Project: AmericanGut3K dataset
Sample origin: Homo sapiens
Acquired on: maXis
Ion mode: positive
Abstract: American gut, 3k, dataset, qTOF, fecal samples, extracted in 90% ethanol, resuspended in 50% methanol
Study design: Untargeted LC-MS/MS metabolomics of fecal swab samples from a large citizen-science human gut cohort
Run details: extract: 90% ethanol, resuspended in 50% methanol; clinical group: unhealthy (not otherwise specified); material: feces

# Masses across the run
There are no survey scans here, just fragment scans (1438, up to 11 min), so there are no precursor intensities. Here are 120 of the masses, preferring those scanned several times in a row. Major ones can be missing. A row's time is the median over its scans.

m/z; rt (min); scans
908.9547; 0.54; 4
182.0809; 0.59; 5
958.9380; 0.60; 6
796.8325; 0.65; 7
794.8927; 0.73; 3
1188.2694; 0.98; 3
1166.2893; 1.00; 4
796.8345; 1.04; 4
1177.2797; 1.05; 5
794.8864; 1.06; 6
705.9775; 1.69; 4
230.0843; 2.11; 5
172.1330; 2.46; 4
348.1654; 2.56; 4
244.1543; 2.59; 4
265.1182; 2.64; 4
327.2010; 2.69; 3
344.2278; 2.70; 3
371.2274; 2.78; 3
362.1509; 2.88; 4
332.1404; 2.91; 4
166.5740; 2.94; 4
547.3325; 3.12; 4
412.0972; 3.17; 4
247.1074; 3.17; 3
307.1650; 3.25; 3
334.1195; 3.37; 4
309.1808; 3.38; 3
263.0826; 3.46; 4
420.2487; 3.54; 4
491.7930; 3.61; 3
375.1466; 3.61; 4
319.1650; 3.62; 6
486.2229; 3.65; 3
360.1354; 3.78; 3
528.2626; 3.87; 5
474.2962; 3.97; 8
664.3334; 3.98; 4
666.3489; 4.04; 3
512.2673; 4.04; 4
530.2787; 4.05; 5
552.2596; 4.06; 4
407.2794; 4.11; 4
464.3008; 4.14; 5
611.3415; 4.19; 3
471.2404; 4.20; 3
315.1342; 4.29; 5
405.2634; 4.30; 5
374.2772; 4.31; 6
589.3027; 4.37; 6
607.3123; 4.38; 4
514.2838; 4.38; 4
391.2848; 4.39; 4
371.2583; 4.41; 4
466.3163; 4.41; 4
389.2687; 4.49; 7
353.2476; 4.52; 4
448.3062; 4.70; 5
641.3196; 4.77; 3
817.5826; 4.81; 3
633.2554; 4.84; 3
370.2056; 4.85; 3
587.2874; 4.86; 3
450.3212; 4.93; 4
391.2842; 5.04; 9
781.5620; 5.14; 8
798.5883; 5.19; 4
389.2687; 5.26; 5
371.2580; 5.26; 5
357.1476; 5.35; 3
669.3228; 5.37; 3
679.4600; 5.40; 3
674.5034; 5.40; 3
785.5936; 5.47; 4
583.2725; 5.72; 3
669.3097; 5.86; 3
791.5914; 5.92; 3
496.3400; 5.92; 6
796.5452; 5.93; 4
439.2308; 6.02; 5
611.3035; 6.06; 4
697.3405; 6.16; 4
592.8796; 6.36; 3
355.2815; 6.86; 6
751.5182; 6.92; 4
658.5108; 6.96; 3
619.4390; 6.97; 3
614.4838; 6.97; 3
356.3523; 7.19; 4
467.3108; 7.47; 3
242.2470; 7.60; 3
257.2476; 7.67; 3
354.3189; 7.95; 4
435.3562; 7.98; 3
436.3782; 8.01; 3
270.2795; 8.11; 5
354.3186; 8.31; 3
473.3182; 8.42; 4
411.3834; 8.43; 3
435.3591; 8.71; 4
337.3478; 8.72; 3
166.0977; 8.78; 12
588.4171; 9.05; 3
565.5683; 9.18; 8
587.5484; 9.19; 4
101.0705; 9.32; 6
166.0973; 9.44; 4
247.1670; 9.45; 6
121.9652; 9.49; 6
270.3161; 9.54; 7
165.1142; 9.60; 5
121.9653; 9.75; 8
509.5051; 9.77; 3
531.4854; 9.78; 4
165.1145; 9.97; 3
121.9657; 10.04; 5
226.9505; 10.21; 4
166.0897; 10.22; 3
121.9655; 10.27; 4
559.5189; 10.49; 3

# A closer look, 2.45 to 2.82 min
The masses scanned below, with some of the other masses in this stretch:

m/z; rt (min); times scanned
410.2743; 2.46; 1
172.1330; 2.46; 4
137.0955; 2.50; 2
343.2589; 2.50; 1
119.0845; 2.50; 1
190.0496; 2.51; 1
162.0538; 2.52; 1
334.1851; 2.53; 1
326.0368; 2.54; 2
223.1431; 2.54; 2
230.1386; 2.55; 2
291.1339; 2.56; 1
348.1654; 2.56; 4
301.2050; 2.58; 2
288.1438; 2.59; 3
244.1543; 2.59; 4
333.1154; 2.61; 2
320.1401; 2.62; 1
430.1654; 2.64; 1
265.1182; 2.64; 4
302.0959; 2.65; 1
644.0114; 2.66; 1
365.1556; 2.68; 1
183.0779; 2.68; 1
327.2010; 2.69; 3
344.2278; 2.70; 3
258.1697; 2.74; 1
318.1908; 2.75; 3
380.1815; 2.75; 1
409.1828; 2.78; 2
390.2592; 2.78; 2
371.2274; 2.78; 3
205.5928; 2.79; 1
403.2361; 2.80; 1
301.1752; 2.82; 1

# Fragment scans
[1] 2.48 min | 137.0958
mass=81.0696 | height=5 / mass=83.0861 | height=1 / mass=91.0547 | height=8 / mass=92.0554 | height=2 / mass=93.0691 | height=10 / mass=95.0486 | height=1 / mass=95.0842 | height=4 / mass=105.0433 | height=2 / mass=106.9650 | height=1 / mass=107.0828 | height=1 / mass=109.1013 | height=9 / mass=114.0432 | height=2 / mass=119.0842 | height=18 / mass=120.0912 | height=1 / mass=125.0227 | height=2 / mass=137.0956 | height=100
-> Composition C9H13O+; not identified further. This scan alone may not settle the call. (p = 0.98).
Peak formulas, by exact mass:
m/z 81.0696 C6H9+ loss of C3H4O
m/z 83.0861 C6H11+ loss of C3H2O
m/z 91.0547 C7H7+ loss of C2H6O
m/z 93.0691 C7H9+ loss of C2H4O
m/z 95.0486 C6H7O+ loss of C3H6
m/z 95.0842 C7H11+ loss of C2H2O
m/z 109.1013 C8H13+ loss of CO
m/z 119.0842 C9H11+ loss of H2O
m/z 137.0956 C9H13O+ precursor

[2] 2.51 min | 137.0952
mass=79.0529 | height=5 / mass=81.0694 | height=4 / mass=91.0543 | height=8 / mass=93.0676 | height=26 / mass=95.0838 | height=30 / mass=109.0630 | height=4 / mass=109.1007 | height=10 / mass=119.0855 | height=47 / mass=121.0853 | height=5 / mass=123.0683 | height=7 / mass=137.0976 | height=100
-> Losses from the precursor: H2O to 119.0855, CO to 109.1007, C2H2O to 95.0838, C2H6O to 91.0543. Fragments with one fitting formula: 119.0855 C9H11+, 109.1007 C8H13+, 91.0543 C7H7+, 81.0694 C6H9+. Commonly read as 91.0543 (benzyl or tropylium), though other structures fit.

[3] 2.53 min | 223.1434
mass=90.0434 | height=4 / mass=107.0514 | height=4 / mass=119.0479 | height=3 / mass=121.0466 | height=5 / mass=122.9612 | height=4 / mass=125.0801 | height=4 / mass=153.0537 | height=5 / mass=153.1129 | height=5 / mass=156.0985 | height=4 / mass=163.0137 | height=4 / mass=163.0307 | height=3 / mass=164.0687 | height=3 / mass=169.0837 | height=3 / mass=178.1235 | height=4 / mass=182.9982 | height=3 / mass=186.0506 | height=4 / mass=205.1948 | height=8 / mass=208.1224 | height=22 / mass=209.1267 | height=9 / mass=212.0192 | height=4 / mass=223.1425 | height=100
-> Losses from the precursor: C3H9N to 164.0687. Fragments with one fitting formula: 153.1129 C7H13N4+.

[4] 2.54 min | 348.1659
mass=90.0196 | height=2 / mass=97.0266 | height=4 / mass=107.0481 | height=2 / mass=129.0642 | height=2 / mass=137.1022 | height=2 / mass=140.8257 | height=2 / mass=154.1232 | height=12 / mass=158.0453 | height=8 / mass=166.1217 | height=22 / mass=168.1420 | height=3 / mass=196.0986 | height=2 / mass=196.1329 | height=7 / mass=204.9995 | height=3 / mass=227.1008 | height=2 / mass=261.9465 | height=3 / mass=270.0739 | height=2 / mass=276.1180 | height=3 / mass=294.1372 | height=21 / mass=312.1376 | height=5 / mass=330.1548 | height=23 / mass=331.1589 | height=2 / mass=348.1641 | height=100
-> Ion C15H26NO8+, likely [M+H]+ of C15H25NO8; structure open. This scan alone may not settle the call. (p = 0.89).
Candidates for C15H25NO8 [M+H]+, with the chance of each:
O=C(O)CC1(CNC(=O)C2OC(O)C(O)C(O)C2O)CCCCC1 (in silico) 0.13
O=C(O)CC1(CNC2OC(C(=O)O)C(O)C(O)C2O)CCCCC1 (in silico) 0.03
none of these 0.84
Peak formulas, by exact mass:
m/z 107.0481 C7H7O+
m/z 158.0453 C6H8NO4+
m/z 166.1217 C10H16NO+
m/z 196.1329 C11H18NO2+
m/z 330.1548 C15H24NO7+ loss of H2O
m/z 348.1641 C15H26NO8+ precursor

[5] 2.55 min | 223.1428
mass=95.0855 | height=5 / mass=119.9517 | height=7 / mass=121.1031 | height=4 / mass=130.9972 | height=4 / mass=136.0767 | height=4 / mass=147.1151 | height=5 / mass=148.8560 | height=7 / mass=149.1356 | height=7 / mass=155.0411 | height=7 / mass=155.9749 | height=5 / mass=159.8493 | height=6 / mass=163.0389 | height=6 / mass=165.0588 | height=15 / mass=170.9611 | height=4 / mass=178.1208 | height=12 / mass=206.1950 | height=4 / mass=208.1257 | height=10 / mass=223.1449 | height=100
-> Losses from the precursor: CH3NO to 178.1208. Fragments with one fitting formula: 95.0855 C7H11+.

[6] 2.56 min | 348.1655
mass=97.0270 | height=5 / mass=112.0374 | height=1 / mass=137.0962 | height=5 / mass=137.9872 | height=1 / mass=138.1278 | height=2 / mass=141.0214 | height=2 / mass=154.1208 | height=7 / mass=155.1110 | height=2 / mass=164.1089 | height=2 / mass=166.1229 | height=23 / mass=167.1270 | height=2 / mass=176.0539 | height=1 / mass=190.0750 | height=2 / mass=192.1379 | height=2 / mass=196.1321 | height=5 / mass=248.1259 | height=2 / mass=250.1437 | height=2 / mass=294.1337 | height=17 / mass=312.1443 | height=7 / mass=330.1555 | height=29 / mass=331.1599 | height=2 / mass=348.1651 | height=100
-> Ion C15H26NO8+, likely [M+H]+ of C15H25NO8; structure open. (p = 0.92).
Candidates for C15H25NO8 [M+H]+, with the chance of each:
O=C(O)CC1(CNC(=O)C2OC(O)C(O)C(O)C2O)CCCCC1 (in silico) 0.14
O=C(O)CC1(CNC2OC(C(=O)O)C(O)C(O)C2O)CCCCC1 (in silico) 0.03
none of these 0.83
Peak formulas, by exact mass:
m/z 137.0962 C9H13O+
m/z 138.1278 C9H16N+
m/z 166.1229 C10H16NO+
m/z 176.0539 C6H10NO5+
m/z 192.1379 C12H18NO+
m/z 196.1321 C11H18NO2+
m/z 250.1437 C14H20NO3+
m/z 294.1337 C15H20NO5+ loss of 3 H2O
m/z 312.1443 C15H22NO6+ loss of 2 H2O
m/z 348.1651 C15H26NO8+ precursor

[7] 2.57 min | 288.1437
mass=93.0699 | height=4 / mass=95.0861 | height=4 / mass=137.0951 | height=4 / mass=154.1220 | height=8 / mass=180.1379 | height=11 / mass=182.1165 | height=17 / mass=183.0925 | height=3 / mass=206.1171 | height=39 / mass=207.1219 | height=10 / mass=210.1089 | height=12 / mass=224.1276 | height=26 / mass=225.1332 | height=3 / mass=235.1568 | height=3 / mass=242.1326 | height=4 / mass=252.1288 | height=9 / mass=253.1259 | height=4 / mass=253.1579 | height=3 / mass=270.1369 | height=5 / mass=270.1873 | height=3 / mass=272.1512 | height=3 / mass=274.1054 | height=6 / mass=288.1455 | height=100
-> Candidate ion formulas, none certain: C13H22NO6+, score 0.90. Top candidate: [M+H]+ of C13H21NO6. Under C13H22NO6+: fragments: 224.1276 C12H18NO3+, 206.1171 C12H16NO2+, 182.1165 C10H16NO2+, 180.1379 C11H18NO+, 154.1220 C9H16NO+, 137.0951 C9H13O+, 95.0861 C7H11+, 93.0699 C7H9+. Losses from the precursor: CH2O2 + H2O to 224.1276.

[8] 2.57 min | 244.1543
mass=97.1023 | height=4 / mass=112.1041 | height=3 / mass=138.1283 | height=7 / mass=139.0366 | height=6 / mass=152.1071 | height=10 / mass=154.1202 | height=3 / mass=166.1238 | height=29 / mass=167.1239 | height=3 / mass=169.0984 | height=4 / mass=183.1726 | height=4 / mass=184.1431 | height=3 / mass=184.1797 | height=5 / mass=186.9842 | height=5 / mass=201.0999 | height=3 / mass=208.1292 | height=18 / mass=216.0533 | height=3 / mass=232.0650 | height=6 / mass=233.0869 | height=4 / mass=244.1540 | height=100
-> Ion formula probably C12H22NO4+. This scan alone may not settle the call.

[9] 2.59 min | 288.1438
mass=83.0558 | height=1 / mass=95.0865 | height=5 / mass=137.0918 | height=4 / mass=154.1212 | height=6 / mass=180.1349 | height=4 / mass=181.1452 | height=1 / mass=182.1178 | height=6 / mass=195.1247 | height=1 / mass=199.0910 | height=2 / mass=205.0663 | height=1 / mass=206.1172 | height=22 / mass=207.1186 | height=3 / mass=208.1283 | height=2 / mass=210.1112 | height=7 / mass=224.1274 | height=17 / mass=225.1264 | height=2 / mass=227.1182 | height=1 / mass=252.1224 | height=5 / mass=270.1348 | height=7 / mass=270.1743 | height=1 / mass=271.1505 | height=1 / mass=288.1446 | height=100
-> Ion formula probably C13H22NO6+. (p = 0.78).
Peak formulas, by exact mass:
m/z 154.1212 C9H16NO+
m/z 182.1178 C10H16NO2+
m/z 206.1172 C12H16NO2+
m/z 210.1112 C11H16NO3+ loss of C2H6O3
m/z 224.1274 C12H18NO3+ loss of CH2O2 + H2O
m/z 252.1224 C13H18NO4+ loss of 2 H2O
m/z 288.1446 C13H22NO6+ precursor

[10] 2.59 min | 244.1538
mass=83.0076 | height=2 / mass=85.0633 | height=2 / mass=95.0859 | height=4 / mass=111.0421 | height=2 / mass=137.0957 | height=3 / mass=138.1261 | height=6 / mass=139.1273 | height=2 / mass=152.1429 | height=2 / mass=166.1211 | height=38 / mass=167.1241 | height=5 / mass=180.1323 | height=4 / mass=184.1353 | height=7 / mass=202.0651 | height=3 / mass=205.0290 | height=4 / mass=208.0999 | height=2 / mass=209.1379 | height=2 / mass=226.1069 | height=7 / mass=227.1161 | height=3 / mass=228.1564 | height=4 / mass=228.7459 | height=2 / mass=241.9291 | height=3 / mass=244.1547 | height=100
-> Ion formula probably C12H22NO4+. This scan alone may not settle the call.

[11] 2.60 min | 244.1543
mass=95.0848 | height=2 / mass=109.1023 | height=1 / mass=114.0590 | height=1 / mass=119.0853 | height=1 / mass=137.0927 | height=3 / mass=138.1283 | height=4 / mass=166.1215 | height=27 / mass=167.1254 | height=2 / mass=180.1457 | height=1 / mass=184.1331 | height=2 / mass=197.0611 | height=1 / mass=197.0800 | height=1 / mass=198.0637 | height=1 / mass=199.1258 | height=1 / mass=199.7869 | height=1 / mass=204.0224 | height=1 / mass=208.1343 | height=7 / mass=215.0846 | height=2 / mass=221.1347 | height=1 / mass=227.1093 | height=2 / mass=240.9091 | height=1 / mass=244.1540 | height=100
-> Ion formula probably C12H22NO4+. (p = 0.81).
Peak formulas, by exact mass:
m/z 95.0848 C7H11+
m/z 138.1283 C9H16N+
m/z 166.1215 C10H16NO+ loss of C2H6O3
m/z 184.1331 C10H18NO2+ loss of C2H4O2
m/z 244.1540 C12H22NO4+ precursor

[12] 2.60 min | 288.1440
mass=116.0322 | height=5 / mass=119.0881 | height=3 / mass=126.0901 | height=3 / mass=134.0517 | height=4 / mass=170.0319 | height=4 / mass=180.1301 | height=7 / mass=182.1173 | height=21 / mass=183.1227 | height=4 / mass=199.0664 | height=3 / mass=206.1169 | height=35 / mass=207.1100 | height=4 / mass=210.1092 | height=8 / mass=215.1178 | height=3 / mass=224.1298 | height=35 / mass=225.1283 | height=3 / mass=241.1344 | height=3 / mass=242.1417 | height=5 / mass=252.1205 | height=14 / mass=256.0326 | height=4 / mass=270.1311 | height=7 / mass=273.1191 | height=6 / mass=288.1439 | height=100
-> Ion formula probably C13H22NO6+. This scan alone may not settle the call.

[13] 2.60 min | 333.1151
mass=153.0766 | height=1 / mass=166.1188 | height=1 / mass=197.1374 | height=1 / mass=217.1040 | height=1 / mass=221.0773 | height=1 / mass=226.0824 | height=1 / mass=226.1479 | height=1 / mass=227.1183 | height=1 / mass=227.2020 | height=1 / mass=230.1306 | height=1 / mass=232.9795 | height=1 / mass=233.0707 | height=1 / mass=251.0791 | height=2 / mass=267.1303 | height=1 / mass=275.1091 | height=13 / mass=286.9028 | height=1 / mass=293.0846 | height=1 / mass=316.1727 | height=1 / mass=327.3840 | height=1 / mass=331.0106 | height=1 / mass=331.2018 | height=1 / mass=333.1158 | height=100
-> Ion formula probably C12H22NaO9+. (p = 0.55).
Peak formulas, by exact mass:
m/z 217.1040 C8H18NaO5+
m/z 275.1091 C10H20NaO7+ loss of C2H2O2
m/z 333.1158 C12H22NaO9+ precursor

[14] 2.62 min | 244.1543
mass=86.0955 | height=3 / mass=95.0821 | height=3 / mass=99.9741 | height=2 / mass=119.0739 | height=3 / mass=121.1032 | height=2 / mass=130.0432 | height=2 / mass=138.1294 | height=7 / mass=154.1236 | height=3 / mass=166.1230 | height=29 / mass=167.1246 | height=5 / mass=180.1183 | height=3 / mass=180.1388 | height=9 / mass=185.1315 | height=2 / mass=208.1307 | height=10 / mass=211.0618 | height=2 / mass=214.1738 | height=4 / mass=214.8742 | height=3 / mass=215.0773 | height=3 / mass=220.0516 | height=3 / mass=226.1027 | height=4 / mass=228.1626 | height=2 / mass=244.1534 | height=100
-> Ion formula probably C12H22NO4+.

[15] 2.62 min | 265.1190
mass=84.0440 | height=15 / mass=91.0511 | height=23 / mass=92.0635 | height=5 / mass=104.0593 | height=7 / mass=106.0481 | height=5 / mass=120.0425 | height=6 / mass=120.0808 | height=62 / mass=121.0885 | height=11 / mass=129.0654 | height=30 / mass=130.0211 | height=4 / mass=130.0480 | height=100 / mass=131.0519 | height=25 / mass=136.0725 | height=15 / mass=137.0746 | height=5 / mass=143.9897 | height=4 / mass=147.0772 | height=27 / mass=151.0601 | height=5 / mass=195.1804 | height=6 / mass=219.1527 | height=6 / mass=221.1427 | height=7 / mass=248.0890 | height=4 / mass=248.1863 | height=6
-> Composition C13H17N2O4+; not identified further. This scan alone may not settle the call.

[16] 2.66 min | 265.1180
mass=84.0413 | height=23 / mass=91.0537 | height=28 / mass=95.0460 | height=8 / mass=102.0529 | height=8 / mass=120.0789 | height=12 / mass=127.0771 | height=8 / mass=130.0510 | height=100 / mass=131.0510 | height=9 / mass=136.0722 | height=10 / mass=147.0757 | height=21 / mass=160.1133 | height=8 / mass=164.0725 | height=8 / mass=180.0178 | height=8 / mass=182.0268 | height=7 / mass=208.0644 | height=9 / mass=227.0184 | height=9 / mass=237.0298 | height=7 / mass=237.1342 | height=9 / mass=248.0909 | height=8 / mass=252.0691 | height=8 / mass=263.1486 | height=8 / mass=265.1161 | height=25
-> Composition C13H17N2O4+; not identified further.

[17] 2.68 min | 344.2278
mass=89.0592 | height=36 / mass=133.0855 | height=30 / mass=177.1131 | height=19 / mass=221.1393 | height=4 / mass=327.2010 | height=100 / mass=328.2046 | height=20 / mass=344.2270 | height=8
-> Best structure, with high confidence: heptaethylene glycol, OCCOCCOCCOCCOCCOCCOCCO (C14H30O8, [M+NH4]+). (p = 0.97).
Candidates for C14H30O8 [M+NH4]+, with the chance of each:
heptaethylene glycol, OCCOCCOCCOCCOCCOCCOCCO 0.97
none of these 0.03
Peak formulas, by exact mass:
m/z 89.0592 C4H9O2+ (*CCOCCO)
m/z 133.0855 C6H13O3+ (*CCOCCOCCO)
m/z 327.2010 C14H31O8+ loss of NH3
m/z 344.2270 C14H34NO8+ precursor

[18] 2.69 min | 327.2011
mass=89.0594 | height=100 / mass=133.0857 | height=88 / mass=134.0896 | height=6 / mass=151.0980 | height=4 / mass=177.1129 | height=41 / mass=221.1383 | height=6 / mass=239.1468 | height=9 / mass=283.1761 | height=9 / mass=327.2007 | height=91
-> Elutes with scan 17, and the two masses fit one molecule, C14H30O8, as [M+NH4]+ there and [M+H]+ here. Best structure, with high confidence: heptaethylene glycol, OCCOCCOCCOCCOCCOCCOCCO (C14H30O8, [M+H]+). (p = 0.96). Likely class: Organooxygen compounds.
Candidates for C14H30O8 [M+H]+, with the chance of each:
heptaethylene glycol, OCCOCCOCCOCCOCCOCCOCCO 0.96
none of these 0.04
Peak formulas, by exact mass:
m/z 89.0594 C4H9O2+ (*CCOCCO)
m/z 133.0857 C6H13O3+ (*CCOCCOCCO)
m/z 221.1383 C10H21O5+ (*CCOCCOCCOCCOCCO)
m/z 327.2007 C14H31O8+ precursor

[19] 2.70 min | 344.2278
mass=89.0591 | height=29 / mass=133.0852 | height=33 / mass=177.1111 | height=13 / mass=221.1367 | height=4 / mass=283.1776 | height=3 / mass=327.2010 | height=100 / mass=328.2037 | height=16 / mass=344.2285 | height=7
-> Best structure, with high confidence: heptaethylene glycol, OCCOCCOCCOCCOCCOCCOCCO (C14H30O8, [M+NH4]+). (p = 0.97). Likely class: Organooxygen compounds.
Candidates for C14H30O8 [M+NH4]+, with the chance of each:
heptaethylene glycol, OCCOCCOCCOCCOCCOCCOCCO 0.97
none of these 0.03
Peak formulas, by exact mass:
m/z 89.0591 C4H9O2+ (*CCOCCO)
m/z 133.0852 C6H13O3+ (*CCOCCOCCO)
m/z 177.1111 C8H17O4+ (*CCOCCOCCOCCO)
m/z 327.2010 C14H31O8+ loss of NH3
m/z 344.2285 C14H34NO8+ precursor

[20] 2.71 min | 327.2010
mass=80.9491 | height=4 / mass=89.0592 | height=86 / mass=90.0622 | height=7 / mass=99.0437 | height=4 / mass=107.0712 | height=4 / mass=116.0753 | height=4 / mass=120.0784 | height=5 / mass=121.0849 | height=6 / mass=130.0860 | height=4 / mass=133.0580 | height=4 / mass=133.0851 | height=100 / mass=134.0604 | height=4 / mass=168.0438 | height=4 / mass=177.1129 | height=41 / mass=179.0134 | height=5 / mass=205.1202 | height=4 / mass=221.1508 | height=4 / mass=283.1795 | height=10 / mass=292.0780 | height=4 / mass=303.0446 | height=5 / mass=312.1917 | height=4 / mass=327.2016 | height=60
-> Appears at about the same time as scan 17, and the two masses fit one molecule, C14H30O8, as [M+NH4]+ there and [M+H]+ here. [M+H]+ of C14H30O8, probably heptaethylene glycol, OCCOCCOCCOCCOCCOCCOCCO. This scan alone may not settle the call. (p = 0.79).
Candidates for C14H30O8 [M+H]+, with the chance of each:
heptaethylene glycol, OCCOCCOCCOCCOCCOCCOCCO 0.79
none of these 0.21
Peak formulas, by exact mass:
m/z 89.0592 C4H9O2+ (*CCOCCO)
m/z 99.0437 C5H7O2+
m/z 121.0849 C5H13O3+ (*COCCOCCO)
m/z 133.0851 C6H13O3+ (*CCOCCOCCO)
m/z 327.2016 C14H31O8+ precursor

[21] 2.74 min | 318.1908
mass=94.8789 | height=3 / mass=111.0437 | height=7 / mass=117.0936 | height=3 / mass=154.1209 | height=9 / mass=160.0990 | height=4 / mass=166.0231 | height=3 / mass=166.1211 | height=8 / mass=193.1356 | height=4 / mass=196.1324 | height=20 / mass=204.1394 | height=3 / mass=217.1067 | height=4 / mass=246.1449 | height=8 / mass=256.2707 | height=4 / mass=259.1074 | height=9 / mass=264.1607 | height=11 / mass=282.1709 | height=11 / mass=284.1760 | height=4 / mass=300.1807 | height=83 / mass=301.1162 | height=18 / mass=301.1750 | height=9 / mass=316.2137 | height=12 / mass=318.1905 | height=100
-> Ion formula probably C15H28NO6+. (p = 0.80).
Peak formulas, by exact mass:
m/z 111.0437 C6H7O2+
m/z 196.1324 C11H18NO2+
m/z 217.1067 C10H17O5+
m/z 300.1807 C15H26NO5+ loss of H2O
m/z 318.1905 C15H28NO6+ precursor

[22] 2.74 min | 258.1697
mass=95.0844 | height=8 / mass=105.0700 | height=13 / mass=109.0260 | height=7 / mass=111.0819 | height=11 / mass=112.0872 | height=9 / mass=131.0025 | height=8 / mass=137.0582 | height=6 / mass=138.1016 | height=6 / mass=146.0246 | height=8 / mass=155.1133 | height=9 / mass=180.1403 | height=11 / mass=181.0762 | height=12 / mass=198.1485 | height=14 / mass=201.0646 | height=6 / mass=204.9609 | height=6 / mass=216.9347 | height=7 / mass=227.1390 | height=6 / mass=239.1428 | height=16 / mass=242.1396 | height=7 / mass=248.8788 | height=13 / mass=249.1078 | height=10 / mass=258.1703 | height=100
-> Ion formula probably C13H24NO4+. This scan alone may not settle the call.

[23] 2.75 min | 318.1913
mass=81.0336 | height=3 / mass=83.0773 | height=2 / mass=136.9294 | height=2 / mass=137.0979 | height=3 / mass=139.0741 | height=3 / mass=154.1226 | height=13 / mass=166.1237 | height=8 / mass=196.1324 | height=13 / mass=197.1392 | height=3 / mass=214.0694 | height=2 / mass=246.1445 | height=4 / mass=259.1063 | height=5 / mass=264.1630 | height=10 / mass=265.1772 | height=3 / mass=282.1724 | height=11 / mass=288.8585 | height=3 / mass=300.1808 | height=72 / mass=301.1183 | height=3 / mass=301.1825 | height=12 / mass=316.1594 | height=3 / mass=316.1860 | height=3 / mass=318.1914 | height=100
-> Ion formula probably C15H28NO6+. This scan alone may not settle the call. (p = 0.78).
Peak formulas, by exact mass:
m/z 139.0741 C8H11O2+
m/z 154.1226 C9H16NO+
m/z 196.1324 C11H18NO2+
m/z 300.1808 C15H26NO5+ loss of H2O
m/z 318.1914 C15H28NO6+ precursor

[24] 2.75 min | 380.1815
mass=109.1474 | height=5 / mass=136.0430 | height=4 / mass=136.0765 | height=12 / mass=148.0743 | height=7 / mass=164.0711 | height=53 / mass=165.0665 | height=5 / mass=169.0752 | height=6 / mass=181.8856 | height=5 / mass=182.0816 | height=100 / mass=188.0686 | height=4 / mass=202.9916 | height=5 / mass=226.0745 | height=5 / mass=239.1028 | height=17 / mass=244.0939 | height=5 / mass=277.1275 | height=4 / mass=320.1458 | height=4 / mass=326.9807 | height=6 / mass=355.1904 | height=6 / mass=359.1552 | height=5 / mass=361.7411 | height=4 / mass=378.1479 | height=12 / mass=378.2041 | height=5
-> Composition C18H26N3O6+; not identified further. (p = 0.93). Likely class: Polypeptides. This scan alone may not settle the call.
Peak formulas, by exact mass:
m/z 148.0743 C9H10NO+
m/z 169.0752 C11H9N2+
m/z 182.0816 C9H12NO3+
m/z 239.1028 C11H15N2O4+

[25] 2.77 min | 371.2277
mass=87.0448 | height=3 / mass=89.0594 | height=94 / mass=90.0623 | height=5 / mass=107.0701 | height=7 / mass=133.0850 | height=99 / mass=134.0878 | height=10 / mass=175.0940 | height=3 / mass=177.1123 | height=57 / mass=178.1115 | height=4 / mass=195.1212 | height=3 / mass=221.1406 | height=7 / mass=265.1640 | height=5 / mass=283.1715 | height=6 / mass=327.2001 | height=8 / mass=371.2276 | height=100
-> Composition C16H35O9+; not identified further. (p = 0.99). Likely class: Organooxygen compounds.
Peak formulas, by exact mass:
m/z 89.0594 C4H9O2+
m/z 107.0701 C4H11O3+
m/z 133.0850 C6H13O3+
m/z 177.1123 C8H17O4+
m/z 265.1640 C12H25O6+
m/z 327.2001 C14H31O8+ loss of C2H4O
m/z 371.2276 C16H35O9+ precursor

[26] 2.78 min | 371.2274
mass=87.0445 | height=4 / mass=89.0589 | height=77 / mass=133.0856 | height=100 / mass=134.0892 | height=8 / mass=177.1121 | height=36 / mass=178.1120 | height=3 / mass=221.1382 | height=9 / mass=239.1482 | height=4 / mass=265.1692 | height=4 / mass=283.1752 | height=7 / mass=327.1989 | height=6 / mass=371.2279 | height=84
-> Composition C16H35O9+; not identified further. (p = 0.99). Likely class: Organooxygen compounds.
Peak formulas, by exact mass:
m/z 89.0589 C4H9O2+
m/z 133.0856 C6H13O3+
m/z 177.1121 C8H17O4+
m/z 221.1382 C10H21O5+
m/z 283.1752 C12H27O7+ loss of C4H8O2
m/z 327.1989 C14H31O8+ loss of C2H4O
m/z 371.2279 C16H35O9+ precursor

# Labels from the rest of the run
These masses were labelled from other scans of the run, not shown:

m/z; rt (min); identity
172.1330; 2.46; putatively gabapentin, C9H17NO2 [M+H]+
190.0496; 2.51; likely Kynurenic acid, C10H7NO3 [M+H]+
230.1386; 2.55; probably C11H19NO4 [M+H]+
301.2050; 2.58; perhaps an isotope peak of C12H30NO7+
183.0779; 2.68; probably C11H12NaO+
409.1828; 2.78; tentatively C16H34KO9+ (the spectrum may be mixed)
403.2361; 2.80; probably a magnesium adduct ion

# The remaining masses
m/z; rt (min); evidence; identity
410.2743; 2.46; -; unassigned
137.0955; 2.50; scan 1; probably C9H13O+
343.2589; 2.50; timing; probably [2M+H]+ of the molecule that gives 172.1330 (putatively gabapentin)
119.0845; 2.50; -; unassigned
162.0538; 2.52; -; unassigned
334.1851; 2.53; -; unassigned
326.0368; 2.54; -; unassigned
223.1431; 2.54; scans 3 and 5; unassigned
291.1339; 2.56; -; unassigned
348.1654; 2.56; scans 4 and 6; probably C15H25NO8 [M+H]+
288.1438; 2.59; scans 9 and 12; tentatively C13H22NO6+
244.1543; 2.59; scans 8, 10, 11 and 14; tentatively C12H22NO4+
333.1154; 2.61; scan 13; tentatively C12H22NaO9+
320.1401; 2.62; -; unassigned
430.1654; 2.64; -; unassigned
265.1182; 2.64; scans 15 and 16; probably C13H17N2O4+
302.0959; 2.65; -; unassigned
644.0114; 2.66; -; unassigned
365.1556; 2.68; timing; probably [M+K]+ of the molecule that gives 327.2010 (heptaethylene glycol), usually a lab contaminant
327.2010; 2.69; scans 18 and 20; heptaethylene glycol, C14H30O8 [M+H]+, usually a lab contaminant
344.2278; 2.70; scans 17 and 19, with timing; probably [M+NH4]+ of the molecule that gives 327.2010 (heptaethylene glycol), usually a lab contaminant
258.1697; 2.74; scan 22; tentatively C13H24NO4+
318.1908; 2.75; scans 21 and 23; tentatively C15H28NO6+
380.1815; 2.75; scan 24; probably C18H26N3O6+
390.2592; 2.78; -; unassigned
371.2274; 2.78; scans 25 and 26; C16H35O9+
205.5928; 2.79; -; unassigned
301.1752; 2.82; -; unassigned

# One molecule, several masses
- At 2.46 min, 2 masses probably come from one molecule, putatively gabapentin (C9H17NO2): 172.1330 [M+H]+ and 343.2589 [2M+H]+.
- At 2.69 min, 3 masses probably come from one molecule, heptaethylene glycol (C14H30O8), usually a lab contaminant: 327.2010 [M+H]+, 344.2278 [M+NH4]+ and 365.1556 [M+K]+.